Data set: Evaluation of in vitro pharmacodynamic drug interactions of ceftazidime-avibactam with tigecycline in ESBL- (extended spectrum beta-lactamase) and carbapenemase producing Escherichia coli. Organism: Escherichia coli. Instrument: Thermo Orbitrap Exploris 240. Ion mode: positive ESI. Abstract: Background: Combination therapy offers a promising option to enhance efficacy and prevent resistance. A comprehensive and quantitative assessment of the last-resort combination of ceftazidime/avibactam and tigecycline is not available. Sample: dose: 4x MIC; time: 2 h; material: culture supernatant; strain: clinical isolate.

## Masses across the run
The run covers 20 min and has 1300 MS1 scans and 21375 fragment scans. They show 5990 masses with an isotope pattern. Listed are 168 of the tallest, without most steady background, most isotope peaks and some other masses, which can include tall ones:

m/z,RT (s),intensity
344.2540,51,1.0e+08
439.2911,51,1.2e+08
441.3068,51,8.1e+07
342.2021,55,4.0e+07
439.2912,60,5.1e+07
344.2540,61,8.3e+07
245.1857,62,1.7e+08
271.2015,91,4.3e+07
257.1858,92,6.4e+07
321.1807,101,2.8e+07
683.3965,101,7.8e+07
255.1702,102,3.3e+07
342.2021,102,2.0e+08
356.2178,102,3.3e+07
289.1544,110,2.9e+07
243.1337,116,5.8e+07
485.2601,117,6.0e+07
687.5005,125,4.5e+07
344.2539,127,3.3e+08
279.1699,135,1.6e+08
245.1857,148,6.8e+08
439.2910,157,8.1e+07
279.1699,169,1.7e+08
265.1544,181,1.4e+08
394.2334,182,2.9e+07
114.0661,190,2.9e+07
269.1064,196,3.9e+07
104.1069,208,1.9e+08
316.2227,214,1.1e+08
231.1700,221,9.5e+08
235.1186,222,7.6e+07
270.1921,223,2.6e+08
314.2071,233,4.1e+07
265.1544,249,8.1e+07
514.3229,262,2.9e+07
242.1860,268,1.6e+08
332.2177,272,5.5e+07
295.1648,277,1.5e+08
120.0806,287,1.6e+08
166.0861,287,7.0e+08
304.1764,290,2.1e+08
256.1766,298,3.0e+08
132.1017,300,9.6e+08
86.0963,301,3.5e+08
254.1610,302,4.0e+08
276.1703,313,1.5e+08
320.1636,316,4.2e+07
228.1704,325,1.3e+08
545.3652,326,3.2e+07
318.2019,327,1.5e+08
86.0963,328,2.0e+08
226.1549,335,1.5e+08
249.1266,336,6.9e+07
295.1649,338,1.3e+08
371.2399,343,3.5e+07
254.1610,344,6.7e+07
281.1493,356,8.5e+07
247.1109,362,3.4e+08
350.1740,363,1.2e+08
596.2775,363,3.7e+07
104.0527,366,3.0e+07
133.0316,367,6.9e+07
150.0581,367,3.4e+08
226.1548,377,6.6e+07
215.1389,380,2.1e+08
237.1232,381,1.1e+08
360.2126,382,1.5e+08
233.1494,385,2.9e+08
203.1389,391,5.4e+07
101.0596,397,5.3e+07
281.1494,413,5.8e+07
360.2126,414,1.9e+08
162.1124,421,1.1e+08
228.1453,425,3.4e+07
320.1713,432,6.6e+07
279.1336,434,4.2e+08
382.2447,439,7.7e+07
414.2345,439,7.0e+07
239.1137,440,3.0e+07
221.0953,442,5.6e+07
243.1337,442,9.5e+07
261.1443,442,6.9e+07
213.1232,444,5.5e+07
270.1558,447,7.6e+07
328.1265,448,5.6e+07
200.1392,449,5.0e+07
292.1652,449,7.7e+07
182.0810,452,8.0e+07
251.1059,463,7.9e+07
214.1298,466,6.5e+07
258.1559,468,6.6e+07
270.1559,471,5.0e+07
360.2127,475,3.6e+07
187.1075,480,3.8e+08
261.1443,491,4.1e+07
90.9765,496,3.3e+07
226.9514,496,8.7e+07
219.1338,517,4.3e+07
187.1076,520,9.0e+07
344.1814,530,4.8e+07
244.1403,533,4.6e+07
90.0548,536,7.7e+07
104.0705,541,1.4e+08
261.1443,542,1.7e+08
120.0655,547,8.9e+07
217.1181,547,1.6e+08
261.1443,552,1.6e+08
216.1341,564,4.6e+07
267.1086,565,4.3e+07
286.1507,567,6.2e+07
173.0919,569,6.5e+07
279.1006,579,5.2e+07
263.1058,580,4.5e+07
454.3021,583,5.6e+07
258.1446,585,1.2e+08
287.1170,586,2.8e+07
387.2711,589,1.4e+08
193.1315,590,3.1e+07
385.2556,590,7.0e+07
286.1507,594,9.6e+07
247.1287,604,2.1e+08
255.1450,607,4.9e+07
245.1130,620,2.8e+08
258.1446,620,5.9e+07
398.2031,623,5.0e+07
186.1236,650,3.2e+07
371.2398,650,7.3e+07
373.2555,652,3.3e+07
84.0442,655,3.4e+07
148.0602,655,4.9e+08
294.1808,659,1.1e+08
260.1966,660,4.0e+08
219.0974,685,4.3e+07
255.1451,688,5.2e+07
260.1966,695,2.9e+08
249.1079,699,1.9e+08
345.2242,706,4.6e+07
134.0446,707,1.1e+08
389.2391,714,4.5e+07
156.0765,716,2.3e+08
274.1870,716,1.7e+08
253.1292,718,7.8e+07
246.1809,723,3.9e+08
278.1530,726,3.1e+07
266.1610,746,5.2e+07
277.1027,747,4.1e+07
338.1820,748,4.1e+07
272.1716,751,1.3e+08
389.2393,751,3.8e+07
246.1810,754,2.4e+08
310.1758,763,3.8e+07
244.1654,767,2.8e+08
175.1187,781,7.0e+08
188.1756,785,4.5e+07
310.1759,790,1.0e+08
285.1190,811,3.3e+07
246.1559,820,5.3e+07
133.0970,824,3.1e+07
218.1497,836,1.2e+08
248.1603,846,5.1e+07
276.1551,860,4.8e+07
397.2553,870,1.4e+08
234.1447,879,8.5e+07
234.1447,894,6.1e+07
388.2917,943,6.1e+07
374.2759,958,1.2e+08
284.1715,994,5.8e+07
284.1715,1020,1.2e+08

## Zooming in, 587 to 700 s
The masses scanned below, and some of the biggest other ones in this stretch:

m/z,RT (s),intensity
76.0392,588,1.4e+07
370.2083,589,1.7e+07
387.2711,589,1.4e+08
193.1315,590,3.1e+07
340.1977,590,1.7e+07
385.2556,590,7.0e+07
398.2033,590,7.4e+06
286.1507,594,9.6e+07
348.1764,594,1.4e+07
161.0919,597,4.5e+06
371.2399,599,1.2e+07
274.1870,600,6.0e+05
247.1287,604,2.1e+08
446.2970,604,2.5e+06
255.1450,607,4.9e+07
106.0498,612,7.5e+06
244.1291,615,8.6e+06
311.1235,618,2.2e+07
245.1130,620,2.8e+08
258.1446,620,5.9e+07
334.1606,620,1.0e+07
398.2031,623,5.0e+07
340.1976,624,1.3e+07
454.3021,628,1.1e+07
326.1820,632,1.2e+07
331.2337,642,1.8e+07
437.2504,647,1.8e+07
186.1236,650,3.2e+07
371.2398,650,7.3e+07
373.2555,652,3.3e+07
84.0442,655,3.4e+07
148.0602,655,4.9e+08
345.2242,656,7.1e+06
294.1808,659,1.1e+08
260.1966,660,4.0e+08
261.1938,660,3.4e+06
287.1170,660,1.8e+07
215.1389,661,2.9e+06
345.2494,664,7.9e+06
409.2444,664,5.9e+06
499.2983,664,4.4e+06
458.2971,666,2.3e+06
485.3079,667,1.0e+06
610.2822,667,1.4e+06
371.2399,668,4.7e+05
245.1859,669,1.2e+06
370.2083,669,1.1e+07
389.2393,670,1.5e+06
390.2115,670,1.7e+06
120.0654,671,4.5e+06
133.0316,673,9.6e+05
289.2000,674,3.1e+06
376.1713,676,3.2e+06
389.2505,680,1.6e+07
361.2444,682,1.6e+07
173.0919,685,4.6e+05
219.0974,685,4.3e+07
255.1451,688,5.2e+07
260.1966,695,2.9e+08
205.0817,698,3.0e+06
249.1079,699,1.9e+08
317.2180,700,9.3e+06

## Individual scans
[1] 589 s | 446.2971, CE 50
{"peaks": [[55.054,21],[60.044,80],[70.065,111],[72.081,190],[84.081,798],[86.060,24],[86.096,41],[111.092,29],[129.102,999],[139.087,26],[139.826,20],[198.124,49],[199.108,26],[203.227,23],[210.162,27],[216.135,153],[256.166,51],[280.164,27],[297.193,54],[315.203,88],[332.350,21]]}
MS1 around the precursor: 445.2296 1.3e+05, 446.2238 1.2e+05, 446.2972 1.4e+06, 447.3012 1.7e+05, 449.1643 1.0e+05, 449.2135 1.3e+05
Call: C20H40N5O6+; most likely C20H39N5O6 as [M+H]+. No structure assigned. Confidence 0.99.
Peaks:
- 60.044 C2H6NO+
- 70.065 C4H8N+
- 72.081 C4H10N+
- 84.081 C5H10N+
- 86.096 C5H12N+
- 129.102 C6H13N2O+
- 198.124 C9H16N3O2+
- 216.135 C9H18N3O3+
- 256.166 C12H22N3O3+
- 297.193 C14H25N4O3+
- 315.203 C14H27N4O4+

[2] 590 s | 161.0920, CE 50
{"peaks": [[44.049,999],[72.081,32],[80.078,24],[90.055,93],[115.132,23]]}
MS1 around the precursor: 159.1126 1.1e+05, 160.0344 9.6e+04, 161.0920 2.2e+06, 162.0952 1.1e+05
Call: Ion formula C6H13N2O3+; adduct and structure open. Confidence 0.93.
Peaks:
- 44.049 C2H6N+
- 90.055 C3H8NO2+

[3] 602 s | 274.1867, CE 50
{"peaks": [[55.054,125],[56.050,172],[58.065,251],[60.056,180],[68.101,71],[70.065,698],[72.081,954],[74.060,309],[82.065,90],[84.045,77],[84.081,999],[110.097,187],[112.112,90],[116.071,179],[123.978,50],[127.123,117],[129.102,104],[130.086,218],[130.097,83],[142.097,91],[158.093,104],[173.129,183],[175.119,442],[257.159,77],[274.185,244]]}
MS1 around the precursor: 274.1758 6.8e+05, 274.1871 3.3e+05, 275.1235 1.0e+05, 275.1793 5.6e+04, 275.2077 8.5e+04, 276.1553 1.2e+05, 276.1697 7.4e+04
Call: [M+H]+ of C11H23N5O3; a weak lead is Valylarginine, CC(C)C(N)C(=O)NC(CCCNC(=N)N)C(=O)O or something close to it. Confidence 0.54. Likely class: Carboxylic acids and derivatives. The spectrum may be mixed.
Peaks:
- 55.054 C4H7+
- 56.050 C3H6N+
- 58.065 C3H8N+
- 70.065 C4H8N+
- 72.081 C4H10N+
- 74.060 C3H8NO+
- 82.065 C5H8N+
- 84.045 C4H6NO+
- 84.081 C5H10N+
- 110.097 C7H12N+
- 112.112 C7H14N+
- 116.071 C5H10NO2+
- 127.123 C7H15N2+
- 129.102 C6H13N2O+
- 130.086 C6H12NO2+
- 130.097 C5H12N3O+
- 142.097 C6H12N3O+
- 173.129 C8H17N2O2+
- 175.119 C6H15N4O2+
- 274.185 precursor

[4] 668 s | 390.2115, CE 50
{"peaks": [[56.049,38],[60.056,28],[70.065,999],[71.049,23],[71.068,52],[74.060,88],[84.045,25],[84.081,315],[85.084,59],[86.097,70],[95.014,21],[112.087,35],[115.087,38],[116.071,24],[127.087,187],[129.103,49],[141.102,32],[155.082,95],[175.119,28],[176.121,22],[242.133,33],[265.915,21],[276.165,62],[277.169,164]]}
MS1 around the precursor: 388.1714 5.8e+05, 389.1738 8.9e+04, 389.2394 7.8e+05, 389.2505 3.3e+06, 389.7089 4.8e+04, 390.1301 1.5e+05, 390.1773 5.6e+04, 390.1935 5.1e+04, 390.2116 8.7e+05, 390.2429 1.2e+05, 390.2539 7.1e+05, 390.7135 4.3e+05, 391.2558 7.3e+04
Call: By mass alone: 155.082 C7H11N2O2+, 127.087 C6H11N2O+, 86.097 C5H12N+, 84.081 C5H10N+, 74.060 C3H8NO+, 70.065 C4H8N+. No formula scored well. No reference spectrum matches. The spectrum may be mixed.

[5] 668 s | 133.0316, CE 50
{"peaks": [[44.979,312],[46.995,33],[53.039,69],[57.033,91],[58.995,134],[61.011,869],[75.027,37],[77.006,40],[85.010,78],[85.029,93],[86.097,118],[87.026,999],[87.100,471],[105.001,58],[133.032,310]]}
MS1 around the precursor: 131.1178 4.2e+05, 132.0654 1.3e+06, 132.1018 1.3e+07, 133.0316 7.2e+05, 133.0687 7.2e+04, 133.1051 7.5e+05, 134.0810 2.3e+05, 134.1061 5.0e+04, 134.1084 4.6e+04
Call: Mass differences fit CH2O2 to 87.026. By mass alone: 85.029 C4H5O2+, 57.033 C3H5O+, 53.039 C4H5+. No formula scored well. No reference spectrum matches. The spectrum may be mixed.

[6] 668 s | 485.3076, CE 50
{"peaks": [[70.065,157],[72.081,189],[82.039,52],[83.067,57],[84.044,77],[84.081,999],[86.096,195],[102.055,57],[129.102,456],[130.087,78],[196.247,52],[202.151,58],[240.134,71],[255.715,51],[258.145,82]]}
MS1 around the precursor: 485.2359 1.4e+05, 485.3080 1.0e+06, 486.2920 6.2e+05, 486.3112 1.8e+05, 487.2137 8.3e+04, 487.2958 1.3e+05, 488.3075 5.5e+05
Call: Ion formula probably C22H41N6O6+. Confidence 0.85.
Peaks:
- 70.065 C4H8N+
- 72.081 C4H10N+
- 84.044 C4H6NO+
- 84.081 C5H10N+
- 86.096 C5H12N+
- 102.055 C4H8NO2+
- 129.102 C6H13N2O+
- 130.087 C6H12NO2+
- 240.134 C11H18N3O3+
- 258.145 C11H20N3O4+

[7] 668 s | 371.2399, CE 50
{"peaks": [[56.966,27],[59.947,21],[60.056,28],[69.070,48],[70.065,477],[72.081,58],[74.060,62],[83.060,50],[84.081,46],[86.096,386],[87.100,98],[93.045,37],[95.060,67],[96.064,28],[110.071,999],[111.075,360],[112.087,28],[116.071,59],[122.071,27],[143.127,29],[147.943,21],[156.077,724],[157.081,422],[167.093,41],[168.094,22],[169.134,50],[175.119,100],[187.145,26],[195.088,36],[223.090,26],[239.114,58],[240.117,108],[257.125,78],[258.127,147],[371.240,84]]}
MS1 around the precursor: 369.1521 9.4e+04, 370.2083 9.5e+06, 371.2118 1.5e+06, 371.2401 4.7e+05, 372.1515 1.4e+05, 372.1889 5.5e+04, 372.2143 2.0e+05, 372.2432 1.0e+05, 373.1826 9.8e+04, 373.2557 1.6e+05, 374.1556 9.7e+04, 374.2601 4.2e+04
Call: Ion formula probably C16H31N6O4+. Confidence 0.53. The spectrum may be mixed.
Peaks:
- 69.070 C5H9+
- 70.065 C4H8N+
- 72.081 C4H10N+
- 74.060 C3H8NO+
- 83.060 C4H7N2+
- 84.081 C5H10N+
- 86.096 C5H12N+
- 95.060 C5H7N2+
- 110.071 C5H8N3+
- 116.071 C5H10NO2+
- 156.077 C6H10N3O2+
- 167.093 C7H11N4O+
- 169.134 C9H17N2O+
- 175.119 C6H15N4O2+
- 239.114 C10H15N4O3+
- 257.125 C10H17N4O4+
- 371.240 precursor

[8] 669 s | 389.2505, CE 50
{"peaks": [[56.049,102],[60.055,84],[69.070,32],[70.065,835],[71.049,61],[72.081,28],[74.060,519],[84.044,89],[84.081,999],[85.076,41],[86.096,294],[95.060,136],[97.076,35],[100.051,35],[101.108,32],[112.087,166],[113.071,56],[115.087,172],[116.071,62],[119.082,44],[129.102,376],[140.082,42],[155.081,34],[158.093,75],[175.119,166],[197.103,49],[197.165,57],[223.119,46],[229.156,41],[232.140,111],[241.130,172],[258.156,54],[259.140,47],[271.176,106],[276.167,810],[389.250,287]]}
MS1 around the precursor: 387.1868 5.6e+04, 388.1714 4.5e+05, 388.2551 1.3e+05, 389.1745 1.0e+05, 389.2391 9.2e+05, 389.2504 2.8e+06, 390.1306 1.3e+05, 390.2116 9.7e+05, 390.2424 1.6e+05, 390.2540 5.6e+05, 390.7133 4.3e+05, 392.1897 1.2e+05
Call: [M+H]+ of C16H32N6O5; a weak lead is threonylisoleucylarginine, CCC(C)C(NC(=O)C(N)C(C)O)C(=O)NC(CCCN=C(N)N)C(=O)O or something close to it. Confidence 0.51. Likely class: Polypeptides.
Peaks:
- 56.049 C3H6N+
- 70.065 C4H8N+
- 71.049 C4H7O+
- 74.060 C3H8NO+
- 84.044 C4H6NO+
- 84.081 C5H10N+
- 85.076 C4H9N2+
- 86.096 C5H12N+
- 95.060 C5H7N2+
- 112.087 C5H10N3+
- 113.071 C5H9N2O+
- 115.087 C5H11N2O+
- 116.071 C5H10NO2+
- 119.082 C4H11N2O2+
- 129.102 C6H13N2O+
- 140.082 C6H10N3O+
- 158.093 C6H12N3O2+
- 175.119 C6H15N4O2+
- 197.103 C8H13N4O2+
- 197.165 C11H21N2O+
- 232.140 C8H18N5O3+
- 241.130 C10H17N4O3+
- 258.156 C10H20N5O3+
- 259.140 C10H19N4O4+
- 271.176 C12H23N4O3+
- 276.167 C10H22N5O4+
- 389.250 precursor

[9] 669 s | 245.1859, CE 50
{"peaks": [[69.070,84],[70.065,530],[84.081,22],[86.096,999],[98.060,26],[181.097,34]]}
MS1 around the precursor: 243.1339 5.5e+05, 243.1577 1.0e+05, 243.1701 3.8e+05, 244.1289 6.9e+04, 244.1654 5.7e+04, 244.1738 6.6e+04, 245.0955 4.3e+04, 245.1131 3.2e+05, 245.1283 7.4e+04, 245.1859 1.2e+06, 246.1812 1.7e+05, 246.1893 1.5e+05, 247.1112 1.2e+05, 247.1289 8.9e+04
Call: [M+H]+ of C12H24N2O3; a weak lead is H-Leu-Ile-OH, CCC(C)C(NC(=O)C(N)CC(C)C)C(=O)O or something close to it. Confidence 0.57. Likely class: Carboxylic acids and derivatives.
Peaks:
- 69.070 C5H9+
- 70.065 C4H8N+
- 86.096 C5H12N+

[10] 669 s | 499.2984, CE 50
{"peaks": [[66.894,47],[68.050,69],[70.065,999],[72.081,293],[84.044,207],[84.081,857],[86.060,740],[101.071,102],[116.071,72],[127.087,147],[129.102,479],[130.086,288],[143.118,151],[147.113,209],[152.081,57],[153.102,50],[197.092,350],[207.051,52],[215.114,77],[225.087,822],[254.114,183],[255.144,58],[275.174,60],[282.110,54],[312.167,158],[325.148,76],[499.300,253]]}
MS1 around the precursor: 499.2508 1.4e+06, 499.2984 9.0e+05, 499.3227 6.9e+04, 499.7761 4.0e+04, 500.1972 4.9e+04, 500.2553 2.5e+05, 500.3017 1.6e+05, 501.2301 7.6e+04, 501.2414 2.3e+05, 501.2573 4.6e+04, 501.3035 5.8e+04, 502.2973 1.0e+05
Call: C21H39N8O6+; most likely C21H38N8O6 as [M+H]+. No structure assigned. Confidence 0.91. Likely class: Polypeptides. This scan alone may not settle the call. The spectrum may be mixed.
Peaks:
- 68.050 C4H6N+
- 70.065 C4H8N+
- 72.081 C4H10N+
- 84.044 C4H6NO+
- 84.081 C5H10N+
- 86.060 C4H8NO+
- 101.071 C4H9N2O+
- 116.071 C5H10NO2+
- 127.087 C6H11N2O+
- 129.102 C6H13N2O+
- 130.086 C6H12NO2+
- 143.118 C7H15N2O+
- 147.113 C6H15N2O2+
- 152.081 C7H10N3O+
- 153.102 C8H13N2O+
- 197.092 C9H13N2O3+
- 207.051 C8H7N4O3+
- 215.114 C8H15N4O3+
- 225.087 C10H13N2O4+
- 312.167 C13H22N5O4+
- 499.300 precursor

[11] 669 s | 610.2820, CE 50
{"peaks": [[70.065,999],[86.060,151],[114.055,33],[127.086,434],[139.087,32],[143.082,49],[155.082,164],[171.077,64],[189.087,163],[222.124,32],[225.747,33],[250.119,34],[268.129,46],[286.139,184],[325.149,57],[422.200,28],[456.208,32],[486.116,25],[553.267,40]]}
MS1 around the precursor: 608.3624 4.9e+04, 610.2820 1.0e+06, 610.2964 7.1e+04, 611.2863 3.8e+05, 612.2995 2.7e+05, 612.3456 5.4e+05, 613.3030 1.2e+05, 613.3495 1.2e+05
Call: [M+H]+ of C26H39N7O10; a weak lead is NCC(=O)N1CCCC1C(=O)N1CC(O)CC1C(=O)NCC(=O)N1CCCC1C(=O)N1CC(O)CC1C(=O)NCC(=O)O or something close to it. Confidence 0.56. Likely class: Carboxylic acids and derivatives.
Peaks:
- 70.065 C4H8N+
- 86.060 C4H8NO+
- 127.086 C6H11N2O+
- 143.082 C6H11N2O2+
- 155.082 C7H11N2O2+
- 171.077 C7H11N2O3+
- 189.087 C7H13N2O4+
- 268.129 C12H18N3O4+
- 286.139 C12H20N3O5+
- 325.149 C13H25O9+

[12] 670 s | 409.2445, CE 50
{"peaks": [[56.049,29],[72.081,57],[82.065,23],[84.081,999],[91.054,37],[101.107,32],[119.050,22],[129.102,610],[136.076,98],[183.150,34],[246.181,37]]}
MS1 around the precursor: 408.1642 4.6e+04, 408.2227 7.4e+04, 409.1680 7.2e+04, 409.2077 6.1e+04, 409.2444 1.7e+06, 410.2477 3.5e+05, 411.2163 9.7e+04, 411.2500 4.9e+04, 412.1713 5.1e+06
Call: [M+H]+ of C20H32N4O5; a weak lead is Lys-Val-Tyr, CC(C)C(NC(=O)C(N)CCCCN)C(=O)NC(Cc1ccc(O)cc1)C(=O)O or something close to it. Confidence 0.69.
Peaks:
- 72.081 C4H10N+
- 84.081 C5H10N+
- 129.102 C6H13N2O+
- 136.076 C8H10NO+

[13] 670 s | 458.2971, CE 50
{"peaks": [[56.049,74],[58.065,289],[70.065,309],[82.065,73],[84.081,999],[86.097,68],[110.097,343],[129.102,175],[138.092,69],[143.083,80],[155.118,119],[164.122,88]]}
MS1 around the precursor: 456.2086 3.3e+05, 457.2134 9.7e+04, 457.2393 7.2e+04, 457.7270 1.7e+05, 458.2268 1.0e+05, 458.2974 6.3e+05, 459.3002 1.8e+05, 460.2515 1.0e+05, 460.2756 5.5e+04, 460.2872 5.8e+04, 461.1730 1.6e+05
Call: Ion formula probably C21H40N5O6+. This spectrum alone may not be enough to confirm it. Confidence 0.55.
Peaks:
- 56.049 C3H6N+
- 58.065 C3H8N+
- 70.065 C4H8N+
- 82.065 C5H8N+
- 84.081 C5H10N+
- 86.097 C5H12N+
- 110.097 C7H12N+
- 129.102 C6H13N2O+
- 138.092 C8H12NO+
- 155.118 C8H15N2O+

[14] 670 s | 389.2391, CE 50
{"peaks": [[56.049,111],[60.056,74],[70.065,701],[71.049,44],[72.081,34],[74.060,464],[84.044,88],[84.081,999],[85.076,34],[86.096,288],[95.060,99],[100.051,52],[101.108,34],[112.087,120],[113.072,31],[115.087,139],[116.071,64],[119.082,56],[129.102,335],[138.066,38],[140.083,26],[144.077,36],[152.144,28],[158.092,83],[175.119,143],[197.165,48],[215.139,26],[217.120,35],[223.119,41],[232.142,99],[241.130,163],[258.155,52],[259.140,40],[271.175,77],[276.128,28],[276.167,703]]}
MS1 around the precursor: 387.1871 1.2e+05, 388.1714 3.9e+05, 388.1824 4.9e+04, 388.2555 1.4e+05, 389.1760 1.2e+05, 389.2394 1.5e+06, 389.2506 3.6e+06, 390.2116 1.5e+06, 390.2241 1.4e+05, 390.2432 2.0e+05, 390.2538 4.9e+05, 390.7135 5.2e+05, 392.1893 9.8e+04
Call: C17H33N4O6+; most likely C17H32N4O6 as [M+H]+. No structure assigned. Confidence 0.93. Likely class: Polypeptides. This scan alone may not settle the call. The spectrum may be mixed.
Candidates for C17H32N4O6 [M+H]+, with the chance of each:
- Lys-Ile-Glu, CCC(C)C(NC(=O)C(N)CCCCN)C(=O)NC(CCC(=O)O)C(=O)O: 0.27
- Lys-Leu-Glu, CC(C)CC(NC(=O)C(N)CCCCN)C(=O)NC(CCC(=O)O)C(=O)O: 0.10
- something else: 0.63
Peaks:
- 56.049 C3H6N+
- 70.065 C4H8N+
- 71.049 C4H7O+
- 74.060 C3H8NO+
- 84.044 C4H6NO+
- 84.081 C5H10N+
- 86.096 C5H12N+
- 95.060 C5H7N2+
- 100.051 C3H6N3O+
- 112.087 C5H10N3+
- 115.087 C5H11N2O+
- 116.071 C5H10NO2+
- 119.082 C4H11N2O2+
- 129.102 C6H13N2O+
- 158.092 C6H12N3O2+
- 175.119 C6H15N4O2+
- 197.165 C11H21N2O+
- 241.130 C10H17N4O3+
- 259.140 C10H19N4O4+

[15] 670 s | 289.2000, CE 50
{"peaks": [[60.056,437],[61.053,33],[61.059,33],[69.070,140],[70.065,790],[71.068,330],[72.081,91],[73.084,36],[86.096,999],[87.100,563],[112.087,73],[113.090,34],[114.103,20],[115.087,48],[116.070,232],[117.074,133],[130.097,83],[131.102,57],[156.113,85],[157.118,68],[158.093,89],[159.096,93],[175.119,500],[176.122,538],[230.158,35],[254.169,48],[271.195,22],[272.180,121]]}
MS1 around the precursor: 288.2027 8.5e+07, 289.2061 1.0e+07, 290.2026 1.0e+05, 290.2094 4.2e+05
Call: By mass alone: 158.093 C6H12N3O2+, 156.113 C7H14N3O+, 130.097 C5H12N3O+, 112.087 C5H10N3+, 86.096 C5H12N+, 72.081 C4H10N+, 70.065 C4H8N+, 69.070 C5H9+. No formula scored well. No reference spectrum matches. The spectrum may be mixed.

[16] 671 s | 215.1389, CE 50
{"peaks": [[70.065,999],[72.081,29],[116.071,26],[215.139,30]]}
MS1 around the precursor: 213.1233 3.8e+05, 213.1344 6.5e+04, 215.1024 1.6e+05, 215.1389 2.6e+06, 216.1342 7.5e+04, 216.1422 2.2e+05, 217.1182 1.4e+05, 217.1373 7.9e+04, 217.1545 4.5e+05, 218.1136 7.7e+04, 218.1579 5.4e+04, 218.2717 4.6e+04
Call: Likely H-Pro-Val-OH, CC(C)C(NC(=O)C1CCCN1)C(=O)O or a close isomer (C10H18N2O3, [M+H]+). Confidence 0.78. Likely class: Carboxylic acids and derivatives.
Peaks:
- 70.065 C4H8N+
- 215.139 precursor

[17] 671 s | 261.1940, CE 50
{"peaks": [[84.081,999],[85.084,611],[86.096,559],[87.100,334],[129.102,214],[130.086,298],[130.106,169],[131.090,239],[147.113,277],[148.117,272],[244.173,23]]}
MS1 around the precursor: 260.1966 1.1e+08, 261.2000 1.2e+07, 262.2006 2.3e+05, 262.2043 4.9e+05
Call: By mass alone: 147.113 C6H15N2O2+, 130.086 C6H12NO2+, 129.102 C6H13N2O+, 86.096 C5H12N+, 84.081 C5H10N+. No formula scored well. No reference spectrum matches. The spectrum may be mixed.

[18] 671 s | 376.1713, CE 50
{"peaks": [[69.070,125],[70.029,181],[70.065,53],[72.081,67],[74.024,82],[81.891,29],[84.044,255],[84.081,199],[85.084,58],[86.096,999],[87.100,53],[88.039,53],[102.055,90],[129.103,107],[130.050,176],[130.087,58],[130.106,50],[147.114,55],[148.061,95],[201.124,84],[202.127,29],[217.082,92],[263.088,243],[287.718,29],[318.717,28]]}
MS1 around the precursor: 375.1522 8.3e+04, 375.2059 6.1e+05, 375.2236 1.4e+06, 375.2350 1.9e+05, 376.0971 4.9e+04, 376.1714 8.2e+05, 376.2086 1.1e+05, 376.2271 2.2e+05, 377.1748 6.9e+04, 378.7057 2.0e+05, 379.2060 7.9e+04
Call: C15H26N3O8+; most likely C15H25N3O8 as [M+H]+. No structure assigned. Confidence 0.99.
Candidates for C15H25N3O8 [M+H]+, with the chance of each:
- Leu-Asp-Glu, CC(C)CC(N)C(=O)NC(CC(=O)O)C(=O)NC(CCC(=O)O)C(=O)O: 0.13
- Ile-Asp-Glu, CCC(C)C(N)C(=O)NC(CC(=O)O)C(=O)NC(CCC(=O)O)C(=O)O: 0.08
- something else: 0.79
Peaks:
- 69.070 C5H9+
- 70.029 C3H4NO+
- 70.065 C4H8N+
- 72.081 C4H10N+
- 74.024 C2H4NO2+
- 84.044 C4H6NO+
- 84.081 C5H10N+
- 86.096 C5H12N+
- 88.039 C3H6NO2+
- 102.055 C4H8NO2+
- 129.103 C6H13N2O+
- 130.050 C5H8NO3+
- 130.087 C6H12NO2+
- 147.114 C6H15N2O2+
- 148.061 C5H10NO4+
- 201.124 C9H17N2O3+
- 217.082 C8H13N2O5+
- 263.088 C9H15N2O7+

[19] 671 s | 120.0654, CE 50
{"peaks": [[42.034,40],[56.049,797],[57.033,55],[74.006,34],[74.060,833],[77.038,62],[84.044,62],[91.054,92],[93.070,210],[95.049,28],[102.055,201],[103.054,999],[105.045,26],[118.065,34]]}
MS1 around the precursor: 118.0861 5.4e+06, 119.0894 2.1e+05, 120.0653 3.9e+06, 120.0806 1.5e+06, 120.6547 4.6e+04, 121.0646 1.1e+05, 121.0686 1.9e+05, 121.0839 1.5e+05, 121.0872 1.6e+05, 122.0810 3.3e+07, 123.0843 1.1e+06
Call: Ion formula C4H10NO3+; adduct and structure open. Confidence 1.00. Likely class: Carboxylic acids and derivatives.
Peaks:
- 56.049 C3H6N+
- 57.033 C3H5O+
- 74.060 C3H8NO+
- 84.044 C4H6NO+
- 102.055 C4H8NO2+

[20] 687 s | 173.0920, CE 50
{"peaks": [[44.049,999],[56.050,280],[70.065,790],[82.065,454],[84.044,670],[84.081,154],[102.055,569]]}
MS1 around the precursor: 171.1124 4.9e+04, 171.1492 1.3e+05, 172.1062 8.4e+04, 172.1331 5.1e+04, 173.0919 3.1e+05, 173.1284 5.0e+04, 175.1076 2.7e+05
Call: C7H13N2O3+; most likely C7H12N2O3 as [M+H]+. No structure assigned. Confidence 0.89.
Peaks:
- 44.049 C2H6N+
- 56.050 C3H6N+
- 70.065 C4H8N+
- 82.065 C5H8N+
- 84.044 C4H6NO+
- 84.081 C5H10N+
- 102.055 C4H8NO2+

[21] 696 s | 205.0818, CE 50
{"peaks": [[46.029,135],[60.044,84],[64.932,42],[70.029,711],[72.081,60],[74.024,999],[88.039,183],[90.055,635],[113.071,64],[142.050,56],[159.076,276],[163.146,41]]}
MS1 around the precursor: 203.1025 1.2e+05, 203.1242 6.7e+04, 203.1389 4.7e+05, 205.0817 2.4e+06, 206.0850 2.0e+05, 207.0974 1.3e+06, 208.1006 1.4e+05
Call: C7H13N2O5+; most likely C7H12N2O5 as [M+H]+. No structure assigned. Confidence 1.00.
Candidates for C7H12N2O5 [M+H]+, with the chance of each:
- beta-aspartyl-alanine, CC(NC(=O)CC(N)C(=O)O)C(=O)O: 0.38
- aspartylalanine, CC(NC(=O)C(N)CC(=O)O)C(=O)O: 0.14
- Ala-asp, CC(N)C(=O)NC(CC(=O)O)C(=O)O: 0.03
- something else: 0.45
Peaks:
- 46.029 CH4NO+
- 60.044 C2H6NO+
- 70.029 C3H4NO+
- 72.081 C4H10N+
- 74.024 C2H4NO2+
- 88.039 C3H6NO2+
- 90.055 C3H8NO2+
- 113.071 C5H9N2O+
- 142.050 C6H8NO3+
- 159.076 C6H11N2O3+

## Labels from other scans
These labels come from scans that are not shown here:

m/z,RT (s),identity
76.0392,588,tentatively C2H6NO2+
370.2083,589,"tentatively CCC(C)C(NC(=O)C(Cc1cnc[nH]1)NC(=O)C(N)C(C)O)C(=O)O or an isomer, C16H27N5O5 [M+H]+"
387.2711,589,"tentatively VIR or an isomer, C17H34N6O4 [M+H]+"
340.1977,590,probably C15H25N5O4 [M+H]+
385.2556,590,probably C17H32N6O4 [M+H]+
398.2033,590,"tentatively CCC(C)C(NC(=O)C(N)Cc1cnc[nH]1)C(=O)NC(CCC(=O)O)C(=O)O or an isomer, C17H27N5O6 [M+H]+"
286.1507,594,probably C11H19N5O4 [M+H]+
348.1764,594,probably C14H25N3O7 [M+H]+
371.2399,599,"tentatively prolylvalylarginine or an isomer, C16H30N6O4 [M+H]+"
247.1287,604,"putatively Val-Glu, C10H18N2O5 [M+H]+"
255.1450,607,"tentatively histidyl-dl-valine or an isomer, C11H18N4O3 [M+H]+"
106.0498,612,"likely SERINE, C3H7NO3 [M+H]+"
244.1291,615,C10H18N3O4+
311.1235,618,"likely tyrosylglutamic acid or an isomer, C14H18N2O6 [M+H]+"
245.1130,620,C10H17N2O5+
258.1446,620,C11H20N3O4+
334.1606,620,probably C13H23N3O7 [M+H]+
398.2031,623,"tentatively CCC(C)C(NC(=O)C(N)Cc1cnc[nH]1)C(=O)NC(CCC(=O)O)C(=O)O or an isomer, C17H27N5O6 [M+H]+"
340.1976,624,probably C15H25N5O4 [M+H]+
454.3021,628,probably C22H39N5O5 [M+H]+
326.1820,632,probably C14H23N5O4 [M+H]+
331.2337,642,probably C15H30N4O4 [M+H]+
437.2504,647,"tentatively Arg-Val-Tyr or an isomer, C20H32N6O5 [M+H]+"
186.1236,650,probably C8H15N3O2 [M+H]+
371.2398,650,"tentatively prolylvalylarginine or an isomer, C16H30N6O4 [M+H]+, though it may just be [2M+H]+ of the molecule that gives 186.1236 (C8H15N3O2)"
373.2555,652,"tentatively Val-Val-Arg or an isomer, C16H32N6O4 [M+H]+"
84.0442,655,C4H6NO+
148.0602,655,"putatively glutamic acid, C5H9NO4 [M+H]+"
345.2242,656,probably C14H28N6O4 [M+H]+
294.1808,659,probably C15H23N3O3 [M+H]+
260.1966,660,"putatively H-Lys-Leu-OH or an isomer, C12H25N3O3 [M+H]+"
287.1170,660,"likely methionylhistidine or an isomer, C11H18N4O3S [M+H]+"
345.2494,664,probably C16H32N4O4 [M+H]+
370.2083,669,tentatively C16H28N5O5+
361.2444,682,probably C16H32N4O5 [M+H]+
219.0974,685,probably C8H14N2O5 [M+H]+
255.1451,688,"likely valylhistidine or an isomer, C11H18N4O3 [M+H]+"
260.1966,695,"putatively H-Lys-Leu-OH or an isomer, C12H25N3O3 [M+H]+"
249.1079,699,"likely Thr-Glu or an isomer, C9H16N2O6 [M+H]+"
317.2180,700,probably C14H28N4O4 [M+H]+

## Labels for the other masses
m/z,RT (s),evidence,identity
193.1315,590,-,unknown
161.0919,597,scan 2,C6H13N2O3+
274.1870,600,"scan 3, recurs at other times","tentatively Valylarginine or an isomer, C11H23N5O3 [M+H]+ (the spectrum may be mixed) (perhaps background, or a peak's tail)"
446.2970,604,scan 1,probably C20H39N5O6 [M+H]+
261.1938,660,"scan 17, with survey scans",probably an isotope peak of 260.1966
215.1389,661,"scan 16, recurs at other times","likely H-Pro-Val-OH or an isomer, C10H18N2O3 [M+H]+ (perhaps background, or a peak's tail)"
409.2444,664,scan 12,"tentatively Lys-Val-Tyr or an isomer, C20H32N4O5 [M+H]+"
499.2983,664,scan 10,probably C21H38N8O6 [M+H]+ (the spectrum may be mixed)
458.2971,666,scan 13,tentatively C21H40N5O6+
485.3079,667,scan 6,tentatively C22H41N6O6+
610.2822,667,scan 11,"tentatively NCC(=O)N1CCCC1C(=O)N1CC(O)CC1C(=O)NCC(=O)N1CCCC1C(=O)N1CC(O)CC1C(=O)NCC(=O)O or an isomer, C26H39N7O10 [M+H]+"
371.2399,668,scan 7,tentatively C16H31N6O4+ (the spectrum may be mixed)
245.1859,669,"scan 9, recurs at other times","tentatively H-Leu-Ile-OH or an isomer, C12H24N2O3 [M+H]+ (perhaps background, or a peak's tail)"
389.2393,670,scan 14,probably C17H32N4O6 [M+H]+ (the spectrum may be mixed)
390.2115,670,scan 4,unknown
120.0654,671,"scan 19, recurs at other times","C4H10NO3+ (perhaps background, or a peak's tail)"
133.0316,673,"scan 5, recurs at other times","unknown (perhaps background, or a peak's tail)"
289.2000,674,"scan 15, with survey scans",probably an isotope peak of 288.2027
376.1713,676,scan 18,probably C15H25N3O8 [M+H]+
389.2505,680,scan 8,"tentatively threonylisoleucylarginine or an isomer, C16H32N6O5 [M+H]+"
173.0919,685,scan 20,probably C7H12N2O3 [M+H]+
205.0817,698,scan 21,probably C7H12N2O5 [M+H]+